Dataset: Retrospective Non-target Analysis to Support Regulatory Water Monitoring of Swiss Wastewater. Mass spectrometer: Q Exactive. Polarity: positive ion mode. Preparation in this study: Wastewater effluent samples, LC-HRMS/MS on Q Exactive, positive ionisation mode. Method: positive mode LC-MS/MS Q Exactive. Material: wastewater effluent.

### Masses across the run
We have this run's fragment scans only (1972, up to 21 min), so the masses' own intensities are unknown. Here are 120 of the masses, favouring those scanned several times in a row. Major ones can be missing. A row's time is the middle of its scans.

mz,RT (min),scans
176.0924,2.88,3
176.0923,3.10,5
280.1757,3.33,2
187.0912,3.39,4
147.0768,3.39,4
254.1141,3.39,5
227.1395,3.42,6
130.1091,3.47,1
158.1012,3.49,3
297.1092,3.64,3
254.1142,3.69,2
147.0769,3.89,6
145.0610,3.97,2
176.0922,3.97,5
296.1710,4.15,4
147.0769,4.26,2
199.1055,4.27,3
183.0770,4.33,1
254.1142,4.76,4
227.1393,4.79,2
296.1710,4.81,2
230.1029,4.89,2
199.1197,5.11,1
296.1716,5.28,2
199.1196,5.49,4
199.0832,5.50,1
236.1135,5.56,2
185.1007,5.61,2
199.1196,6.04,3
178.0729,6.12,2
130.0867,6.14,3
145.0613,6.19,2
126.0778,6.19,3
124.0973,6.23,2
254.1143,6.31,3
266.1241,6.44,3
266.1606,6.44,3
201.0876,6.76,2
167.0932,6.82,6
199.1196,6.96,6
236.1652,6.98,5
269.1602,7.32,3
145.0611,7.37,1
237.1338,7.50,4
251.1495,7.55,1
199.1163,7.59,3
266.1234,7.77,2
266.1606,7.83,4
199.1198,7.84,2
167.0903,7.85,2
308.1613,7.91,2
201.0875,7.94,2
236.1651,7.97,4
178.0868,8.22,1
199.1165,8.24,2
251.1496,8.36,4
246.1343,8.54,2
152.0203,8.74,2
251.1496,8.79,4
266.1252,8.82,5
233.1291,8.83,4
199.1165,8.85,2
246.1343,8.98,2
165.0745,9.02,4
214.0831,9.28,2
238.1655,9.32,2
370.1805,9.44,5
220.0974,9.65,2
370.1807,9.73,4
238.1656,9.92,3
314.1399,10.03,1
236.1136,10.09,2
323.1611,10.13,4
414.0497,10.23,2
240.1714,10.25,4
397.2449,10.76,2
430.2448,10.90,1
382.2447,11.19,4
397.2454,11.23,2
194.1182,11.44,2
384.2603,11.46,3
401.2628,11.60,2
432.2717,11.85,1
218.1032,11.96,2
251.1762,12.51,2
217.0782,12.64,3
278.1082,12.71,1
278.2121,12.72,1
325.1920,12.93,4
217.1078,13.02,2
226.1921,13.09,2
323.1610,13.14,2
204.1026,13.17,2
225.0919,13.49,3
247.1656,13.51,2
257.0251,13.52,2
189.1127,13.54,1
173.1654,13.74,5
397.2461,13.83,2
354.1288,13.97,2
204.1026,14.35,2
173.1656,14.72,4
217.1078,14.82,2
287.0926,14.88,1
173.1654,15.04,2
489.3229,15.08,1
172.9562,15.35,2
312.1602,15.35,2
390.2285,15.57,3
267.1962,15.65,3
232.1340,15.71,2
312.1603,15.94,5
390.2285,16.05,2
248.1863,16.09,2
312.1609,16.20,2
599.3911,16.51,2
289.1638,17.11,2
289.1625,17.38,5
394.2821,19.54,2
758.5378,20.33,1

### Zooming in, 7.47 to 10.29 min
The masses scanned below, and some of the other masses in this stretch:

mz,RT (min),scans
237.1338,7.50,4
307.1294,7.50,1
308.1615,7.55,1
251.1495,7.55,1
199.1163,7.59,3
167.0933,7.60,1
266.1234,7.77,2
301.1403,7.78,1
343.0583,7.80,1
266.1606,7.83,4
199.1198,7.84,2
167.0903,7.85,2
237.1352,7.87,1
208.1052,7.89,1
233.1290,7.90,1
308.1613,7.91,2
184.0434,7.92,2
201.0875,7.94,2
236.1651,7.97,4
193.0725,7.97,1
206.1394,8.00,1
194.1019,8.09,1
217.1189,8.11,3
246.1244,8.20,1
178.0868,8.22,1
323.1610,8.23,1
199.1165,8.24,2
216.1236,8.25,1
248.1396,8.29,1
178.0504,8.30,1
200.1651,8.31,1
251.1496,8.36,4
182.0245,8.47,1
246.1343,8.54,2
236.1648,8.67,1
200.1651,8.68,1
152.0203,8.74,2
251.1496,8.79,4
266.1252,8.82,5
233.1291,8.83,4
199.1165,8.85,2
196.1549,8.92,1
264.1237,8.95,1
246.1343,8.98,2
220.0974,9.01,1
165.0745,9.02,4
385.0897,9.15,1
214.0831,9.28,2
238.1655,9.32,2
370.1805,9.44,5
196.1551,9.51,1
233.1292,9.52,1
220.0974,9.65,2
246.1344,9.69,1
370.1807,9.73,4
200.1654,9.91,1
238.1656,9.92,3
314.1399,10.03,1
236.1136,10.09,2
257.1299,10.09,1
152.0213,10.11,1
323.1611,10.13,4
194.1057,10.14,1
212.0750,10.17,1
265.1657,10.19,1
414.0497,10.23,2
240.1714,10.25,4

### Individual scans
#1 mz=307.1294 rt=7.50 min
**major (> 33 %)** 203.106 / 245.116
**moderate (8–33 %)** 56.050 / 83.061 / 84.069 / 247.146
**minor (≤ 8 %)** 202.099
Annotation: Small ions: 83.061 C4H7N2+, 56.050 C3H6N+.

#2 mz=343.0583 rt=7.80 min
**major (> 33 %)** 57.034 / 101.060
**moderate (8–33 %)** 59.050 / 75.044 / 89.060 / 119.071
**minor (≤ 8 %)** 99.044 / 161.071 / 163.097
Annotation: Small ions: 119.071 C5H11O3+, 101.060 C5H9O2+, 99.044 C5H7O2+, 89.060 C4H9O2+, 75.044 C3H7O2+, 59.050 C3H7O+, 57.034 C3H5O+. Commonly read as 89.060 (polyethylene glycol unit), though other structures fit. Candidate ion formulas, none certain: C14H16O8P+ 0.32.

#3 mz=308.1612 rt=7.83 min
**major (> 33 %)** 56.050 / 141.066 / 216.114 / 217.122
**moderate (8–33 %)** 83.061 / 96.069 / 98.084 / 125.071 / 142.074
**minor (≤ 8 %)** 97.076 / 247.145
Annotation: Candidate ion formulas, none certain: C15H22N3O4+ 0.82. Top candidate: [M+H]+ of C15H21N3O4. Under C15H22N3O4+: fragments: 247.145 C14H19N2O2+, 216.114 C12H14N3O+, 141.066 C6H9N2O2+, 125.071 C6H9N2O+, 97.076 C5H9N2+, 83.061 C4H7N2+, 56.050 C3H6N+.

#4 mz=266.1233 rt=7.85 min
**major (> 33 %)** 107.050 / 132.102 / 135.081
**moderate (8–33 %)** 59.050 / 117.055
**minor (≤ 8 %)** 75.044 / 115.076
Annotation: Small ions: 135.081 C9H11O+, 132.102 C6H14NO2+, 117.055 C5H9O3+, 115.076 C6H11O2+, 107.050 C7H7O+, 75.044 C3H7O2+, 59.050 C3H7O+.

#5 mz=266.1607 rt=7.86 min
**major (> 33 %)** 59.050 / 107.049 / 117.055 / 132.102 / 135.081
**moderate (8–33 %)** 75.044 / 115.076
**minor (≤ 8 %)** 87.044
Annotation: Ion formula C11H24NO6+; adduct and structure open. This scan alone may not settle the call. Estimated probability 0.96.
Peak formulas, by exact mass: 135.081 = C9H11O+; 117.055 = C5H9O3+ loss of C6H15NO3; 115.076 = C6H11O2+ loss of C5H13NO4; 107.049 = C7H7O+; 87.044 = C4H7O2+ loss of C7H17NO4; 75.044 = C3H7O2+ loss of C8H17NO4; 59.050 = C3H7O+

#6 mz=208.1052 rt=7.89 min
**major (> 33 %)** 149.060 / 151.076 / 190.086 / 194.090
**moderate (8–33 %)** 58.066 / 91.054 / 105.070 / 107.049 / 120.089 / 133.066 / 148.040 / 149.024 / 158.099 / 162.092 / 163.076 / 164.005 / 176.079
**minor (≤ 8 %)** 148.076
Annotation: Neutral losses: CH4O to 176.079. Small ions: 58.066 C3H8N+.

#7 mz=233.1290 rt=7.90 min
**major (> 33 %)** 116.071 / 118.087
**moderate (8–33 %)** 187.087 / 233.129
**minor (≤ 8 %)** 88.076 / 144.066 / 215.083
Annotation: Best ion formula, uncertain: C13H17N2O2+. Estimated probability 0.57.
Peak formulas, by exact mass: 233.129 = C13H17N2O2+ precursor; 187.087 = C11H11N2O+ loss of C2H6O; 118.087 = C5H12NO2+ loss of C8H5N; 116.071 = C5H10NO2+ loss of C8H7N; 88.076 = C4H10NO+ loss of C9H7NO

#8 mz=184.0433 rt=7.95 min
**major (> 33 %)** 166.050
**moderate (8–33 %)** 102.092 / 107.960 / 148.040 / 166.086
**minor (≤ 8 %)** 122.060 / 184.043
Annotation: Small ions: 122.060 C7H8NO+.

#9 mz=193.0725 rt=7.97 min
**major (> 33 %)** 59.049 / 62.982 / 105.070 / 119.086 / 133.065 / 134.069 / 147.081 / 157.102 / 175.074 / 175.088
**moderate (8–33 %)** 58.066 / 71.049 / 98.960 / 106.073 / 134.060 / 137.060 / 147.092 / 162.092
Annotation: Small ions: 137.060 C8H9O2+, 119.086 C9H11+, 71.049 C4H7O+, 59.049 C3H7O+, 58.066 C3H8N+.

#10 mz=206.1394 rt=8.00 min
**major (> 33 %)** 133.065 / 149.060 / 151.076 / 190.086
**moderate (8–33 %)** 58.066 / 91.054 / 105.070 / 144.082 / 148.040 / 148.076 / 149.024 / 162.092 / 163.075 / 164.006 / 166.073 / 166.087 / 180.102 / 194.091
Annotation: Small ions: 148.076 C9H10NO+, 58.066 C3H8N+.

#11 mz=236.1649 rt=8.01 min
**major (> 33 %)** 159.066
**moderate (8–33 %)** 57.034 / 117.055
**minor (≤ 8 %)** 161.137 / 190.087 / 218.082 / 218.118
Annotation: Small ions: 57.034 C3H5O+.

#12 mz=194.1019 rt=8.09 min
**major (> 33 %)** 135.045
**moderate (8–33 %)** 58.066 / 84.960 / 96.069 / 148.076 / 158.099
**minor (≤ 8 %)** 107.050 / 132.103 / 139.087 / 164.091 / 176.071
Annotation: Small ions: 132.103 C6H14NO2+, 58.066 C3H8N+.

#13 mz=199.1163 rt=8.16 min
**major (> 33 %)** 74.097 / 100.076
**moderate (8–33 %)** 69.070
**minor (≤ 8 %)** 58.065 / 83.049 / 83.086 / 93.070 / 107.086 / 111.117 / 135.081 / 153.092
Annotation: Small ions: 111.117 C8H15+, 100.076 C5H10NO+, 74.097 C4H12N+, 69.070 C5H9+.

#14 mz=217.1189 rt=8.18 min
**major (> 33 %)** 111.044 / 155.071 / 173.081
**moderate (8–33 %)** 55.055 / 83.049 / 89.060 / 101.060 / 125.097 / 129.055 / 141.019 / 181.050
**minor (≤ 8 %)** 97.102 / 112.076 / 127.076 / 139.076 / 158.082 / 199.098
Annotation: Best ion formula, uncertain: C9H17N2O4+. This scan alone may not settle the call. Estimated probability 0.82.
Peak formulas, by exact mass: 173.081 = C8H13O4+ loss of CH4N2; 158.082 = C7H12NO3+ loss of C2H5NO; 155.071 = C8H11O3+ loss of CH6N2O; 139.076 = C8H11O2+ loss of CH6N2O2; 129.055 = C6H9O3+ loss of C3H8N2O; 127.076 = C7H11O2+ loss of C2H6N2O2; 125.097 = C8H13O+ loss of CH4N2O3; 112.076 = C6H10NO+ loss of C3H7NO3; 111.044 = C6H7O2+ loss of C3H10N2O2; 101.060 = C5H9O2+ loss of C4H8N2O2; 97.102 = C7H13+ loss of C2H4N2O4; 89.060 = C4H9O2+ loss of C5H8N2O2; 83.049 = C5H7O+ loss of C4H10N2O3; 55.055 = C4H7+ loss of C5H10N2O4

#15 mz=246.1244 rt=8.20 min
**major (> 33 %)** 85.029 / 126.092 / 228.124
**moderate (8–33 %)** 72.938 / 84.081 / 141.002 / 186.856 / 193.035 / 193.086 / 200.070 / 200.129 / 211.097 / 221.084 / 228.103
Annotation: Small ions: 126.092 C7H12NO+, 85.029 C4H5O2+, 84.081 C5H10N+. Commonly read as 84.081 (lysine or pipecolate immonium), though other structures fit.

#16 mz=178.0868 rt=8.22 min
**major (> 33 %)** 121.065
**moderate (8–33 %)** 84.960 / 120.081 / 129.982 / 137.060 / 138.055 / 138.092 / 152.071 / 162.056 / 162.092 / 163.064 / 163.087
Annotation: Ion formula C10H12NO2+; adduct and structure open. Estimated probability 0.97.
Peak formulas, by exact mass: 163.064 = C9H9NO2+•; 162.056 = C9H8NO2+ loss of CH4; 152.071 = C8H10NO2+ loss of C2H2; 138.055 = C7H8NO2+ loss of C3H4; 137.060 = C8H9O2+ loss of C2H3N; 121.065 = C8H9O+ loss of C2H3NO; 120.081 = C8H10N+ loss of C2H2O2

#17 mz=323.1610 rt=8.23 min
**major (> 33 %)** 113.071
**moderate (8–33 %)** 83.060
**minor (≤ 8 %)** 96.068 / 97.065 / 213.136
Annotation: Candidate ion formulas, none certain: C16H23N2O5+ 0.84. Top candidate: [M+H]+ of C16H22N2O5. Under C16H23N2O5+: fragment formulas: 113.071 C5H9N2O+, 97.065 C6H9O+, 83.060 C4H7N2+.

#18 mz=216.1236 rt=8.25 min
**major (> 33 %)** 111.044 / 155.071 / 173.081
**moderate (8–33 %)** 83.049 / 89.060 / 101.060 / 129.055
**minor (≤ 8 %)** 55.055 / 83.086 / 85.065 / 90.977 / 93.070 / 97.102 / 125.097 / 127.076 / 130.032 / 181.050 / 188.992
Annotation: Ion formula C10H18NO4+; adduct and structure open. Estimated probability 1.00.
Peak formulas, by exact mass: 173.081 = C8H13O4+ loss of C2H5N; 155.071 = C8H11O3+ loss of C2H7NO; 129.055 = C6H9O3+ loss of C4H9NO; 127.076 = C7H11O2+ loss of C3H7NO2; 125.097 = C8H13O+ loss of C2H5NO3; 111.044 = C6H7O2+ loss of C4H11NO2; 101.060 = C5H9O2+ loss of C5H9NO2; 97.102 = C7H13+ loss of C3H5NO4; 93.070 = C7H9+ loss of C3H9NO4; 89.060 = C4H9O2+ loss of C6H9NO2; 85.065 = C5H9O+ loss of C5H9NO3; 83.086 = C6H11+ loss of C4H7NO4; 83.049 = C5H7O+ loss of C5H11NO3; 55.055 = C4H7+ loss of C6H11NO4

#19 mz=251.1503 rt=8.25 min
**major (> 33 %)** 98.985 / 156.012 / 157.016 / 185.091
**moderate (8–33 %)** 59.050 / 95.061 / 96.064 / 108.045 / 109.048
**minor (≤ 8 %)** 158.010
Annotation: Ion formula C11H23O6+; adduct and structure open. This scan alone may not settle the call. Much of the strong signal is not assigned to this ion.

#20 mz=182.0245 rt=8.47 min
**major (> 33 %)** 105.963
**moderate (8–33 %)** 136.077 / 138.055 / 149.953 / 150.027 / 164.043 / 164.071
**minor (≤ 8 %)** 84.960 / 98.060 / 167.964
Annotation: Unknown.

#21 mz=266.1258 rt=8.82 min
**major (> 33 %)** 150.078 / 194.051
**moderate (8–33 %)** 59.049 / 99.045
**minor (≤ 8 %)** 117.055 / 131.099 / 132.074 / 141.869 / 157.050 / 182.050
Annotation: C11H16N5O3+; most likely C11H15N5O3 as [M+H]+. No structure assigned. Estimated probability 0.96. Likely class: Purine nucleosides.
Possible structures for C11H15N5O3 [M+H]+ (probability): 0.25 N6-Methyl-deoxyadenosine, CNc1ncnc2c1ncn2C1CC(O)C(CO)O1; 0.03 C=C1NC(N)=Nc2c1ncn2C1CC(O)C(CO)O1; 0.72 not listed
Peak formulas, by exact mass: 150.078 = C6H8N5+ loss of C5H8O3; 117.055 = C5H9O3+ loss of C6H7N5; 99.045 = C5H7O2+ loss of C6H9N5O; 59.049 = C3H7O+

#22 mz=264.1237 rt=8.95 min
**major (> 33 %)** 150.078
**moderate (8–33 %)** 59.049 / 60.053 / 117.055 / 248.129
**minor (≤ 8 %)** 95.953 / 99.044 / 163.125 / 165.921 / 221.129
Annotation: Small ions: 150.078 C6H8N5+, 117.055 C5H9O3+, 99.044 C5H7O2+, 59.049 C3H7O+.

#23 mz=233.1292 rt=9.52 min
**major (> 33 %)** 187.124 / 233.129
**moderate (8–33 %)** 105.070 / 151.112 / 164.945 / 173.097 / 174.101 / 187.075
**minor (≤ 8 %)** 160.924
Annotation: C13H17N2O2+; most likely C13H16N2O2 as [M+H]+. No structure assigned. Estimated probability 0.95.
Possible structures for C13H16N2O2 [M+H]+ (probability): 0.26 Pirmagrel, O=C(O)CCCCCc1cccc2cncn12; 0.74 not listed
Peak formulas, by exact mass: 233.129 = C13H17N2O2+ precursor; 187.124 = C12H15N2+ loss of CH2O2; 173.097 = C12H13O+ loss of CH4N2O; 151.112 = C10H15O+ loss of C3H2N2O; 105.070 = C8H9+ loss of C5H8N2O2

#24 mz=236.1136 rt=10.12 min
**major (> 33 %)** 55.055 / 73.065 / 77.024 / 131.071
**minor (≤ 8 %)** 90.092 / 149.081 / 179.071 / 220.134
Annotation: Ion formula C9H18NO6+; adduct and structure open. Estimated probability 0.96.
Peak formulas, by exact mass: 149.081 = C6H13O4+ loss of C3H5NO2; 131.071 = C6H11O3+ loss of C3H7NO3; 77.024 = C2H5O3+ loss of C7H13NO3; 73.065 = C4H9O+ loss of C5H9NO5; 55.055 = C4H7+ loss of C5H11NO6

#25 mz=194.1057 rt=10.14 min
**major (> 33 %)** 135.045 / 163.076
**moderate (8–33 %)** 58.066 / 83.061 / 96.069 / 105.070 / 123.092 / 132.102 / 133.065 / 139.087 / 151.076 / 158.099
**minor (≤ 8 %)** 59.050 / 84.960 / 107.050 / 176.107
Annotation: Small ions: 151.076 C9H11O2+, 139.087 C7H11N2O+, 123.092 C7H11N2+, 83.061 C4H7N2+, 59.050 C3H7O+, 58.066 C3H8N+.

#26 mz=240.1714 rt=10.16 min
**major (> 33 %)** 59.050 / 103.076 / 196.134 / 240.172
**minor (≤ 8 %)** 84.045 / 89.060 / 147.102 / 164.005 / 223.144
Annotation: Ion formula C12H22N3O2+; adduct and structure open. This scan alone may not settle the call. Estimated probability 0.94.
Peak formulas, by exact mass: 240.172 = C12H22N3O2+ precursor; 196.134 = C11H18NO2+ loss of CH4N2; 103.076 = C5H11O2+ loss of C7H11N3; 84.045 = C4H6NO+ loss of C8H16N2O; 59.050 = C3H7O+ loss of C9H15N3O

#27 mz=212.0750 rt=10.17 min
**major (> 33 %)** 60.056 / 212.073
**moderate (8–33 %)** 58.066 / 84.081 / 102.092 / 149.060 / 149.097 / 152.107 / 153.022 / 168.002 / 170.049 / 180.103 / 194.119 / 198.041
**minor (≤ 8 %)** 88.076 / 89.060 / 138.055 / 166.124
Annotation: Small ions: 152.107 C9H14NO+, 149.097 C10H13O+, 138.055 C7H8NO2+, 88.076 C4H10NO+, 84.081 C5H10N+, 58.066 C3H8N+. Commonly read as 84.081 (lysine or pipecolate immonium), though other structures fit.

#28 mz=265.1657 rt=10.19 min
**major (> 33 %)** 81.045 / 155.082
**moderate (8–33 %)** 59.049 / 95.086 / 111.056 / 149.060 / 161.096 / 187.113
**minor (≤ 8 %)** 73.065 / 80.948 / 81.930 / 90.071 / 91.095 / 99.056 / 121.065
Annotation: Small ions: 155.082 C7H11N2O2+, 111.056 C5H7N2O+, 99.056 C4H7N2O+, 81.045 C4H5N2+, 73.065 C4H9O+, 59.049 C3H7O+.

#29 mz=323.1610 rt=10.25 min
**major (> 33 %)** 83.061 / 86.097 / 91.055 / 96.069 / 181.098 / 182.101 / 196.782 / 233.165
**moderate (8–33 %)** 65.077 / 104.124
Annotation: C16H23N2O5+; most likely C16H22N2O5 as [M+H]+. No structure assigned. This scan alone may not settle the call. Estimated probability 0.88.
Peak formulas, by exact mass: 233.165 = C14H21N2O+ loss of C2H2O4; 181.098 = C9H13N2O2+ loss of C7H10O3; 91.055 = C7H7+; 86.097 = C5H12N+; 83.061 = C4H7N2+

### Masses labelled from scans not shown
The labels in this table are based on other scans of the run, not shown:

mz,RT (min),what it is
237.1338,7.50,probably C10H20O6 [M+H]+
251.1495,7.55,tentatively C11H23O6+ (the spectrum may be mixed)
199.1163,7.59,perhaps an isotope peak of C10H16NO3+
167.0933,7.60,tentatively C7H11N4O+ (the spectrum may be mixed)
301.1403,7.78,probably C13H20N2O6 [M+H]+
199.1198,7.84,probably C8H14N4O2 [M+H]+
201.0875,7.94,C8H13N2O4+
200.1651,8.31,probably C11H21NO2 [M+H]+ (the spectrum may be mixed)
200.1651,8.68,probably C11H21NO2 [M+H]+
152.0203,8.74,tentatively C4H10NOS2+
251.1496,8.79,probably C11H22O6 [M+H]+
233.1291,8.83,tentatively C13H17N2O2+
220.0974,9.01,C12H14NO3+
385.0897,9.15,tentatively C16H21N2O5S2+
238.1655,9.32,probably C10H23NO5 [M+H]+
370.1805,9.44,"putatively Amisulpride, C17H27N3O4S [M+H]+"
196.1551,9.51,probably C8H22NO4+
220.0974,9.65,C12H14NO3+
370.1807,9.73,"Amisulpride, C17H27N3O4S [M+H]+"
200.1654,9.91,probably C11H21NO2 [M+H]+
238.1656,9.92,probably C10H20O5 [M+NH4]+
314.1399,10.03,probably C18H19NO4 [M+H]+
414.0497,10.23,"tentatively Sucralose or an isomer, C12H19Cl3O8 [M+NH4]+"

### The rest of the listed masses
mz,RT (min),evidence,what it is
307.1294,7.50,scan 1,unknown
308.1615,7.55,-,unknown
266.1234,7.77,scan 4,unknown
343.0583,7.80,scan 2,unknown
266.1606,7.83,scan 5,probably C11H24NO6+
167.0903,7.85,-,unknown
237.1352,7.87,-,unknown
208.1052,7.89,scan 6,unknown
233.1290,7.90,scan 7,tentatively C13H17N2O2+
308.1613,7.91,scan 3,unknown
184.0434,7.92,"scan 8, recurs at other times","unknown (perhaps background, or a peak's tail)"
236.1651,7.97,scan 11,unknown
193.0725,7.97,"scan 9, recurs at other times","unknown (perhaps background, or a peak's tail)"
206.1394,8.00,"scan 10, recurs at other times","unknown (perhaps background, or a peak's tail)"
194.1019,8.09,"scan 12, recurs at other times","unknown (perhaps background, or a peak's tail)"
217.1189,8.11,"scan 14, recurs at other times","tentatively C9H17N2O4+ (perhaps background, or a peak's tail)"
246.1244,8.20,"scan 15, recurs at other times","unknown (perhaps background, or a peak's tail)"
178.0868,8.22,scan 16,C10H12NO2+
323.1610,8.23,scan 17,unknown
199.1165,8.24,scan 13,unknown
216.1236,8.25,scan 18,C10H18NO4+
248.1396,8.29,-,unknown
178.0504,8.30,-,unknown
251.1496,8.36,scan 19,probably C11H23O6+ (the spectrum may be mixed)
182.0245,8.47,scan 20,unknown
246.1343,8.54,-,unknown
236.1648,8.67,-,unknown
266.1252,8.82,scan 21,probably C11H15N5O3 [M+H]+
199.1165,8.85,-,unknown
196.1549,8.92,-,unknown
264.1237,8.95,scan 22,unknown
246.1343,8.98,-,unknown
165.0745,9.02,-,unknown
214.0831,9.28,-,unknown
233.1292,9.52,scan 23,probably C13H16N2O2 [M+H]+
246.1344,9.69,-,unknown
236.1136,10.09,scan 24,C9H18NO6+
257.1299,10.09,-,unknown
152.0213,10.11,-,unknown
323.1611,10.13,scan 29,probably C16H22N2O5 [M+H]+
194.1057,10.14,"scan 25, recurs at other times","unknown (perhaps background, or a peak's tail)"
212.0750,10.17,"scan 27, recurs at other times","unknown (perhaps background, or a peak's tail)"
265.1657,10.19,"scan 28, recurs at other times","unknown (perhaps background, or a peak's tail)"
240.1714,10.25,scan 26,probably C12H22N3O2+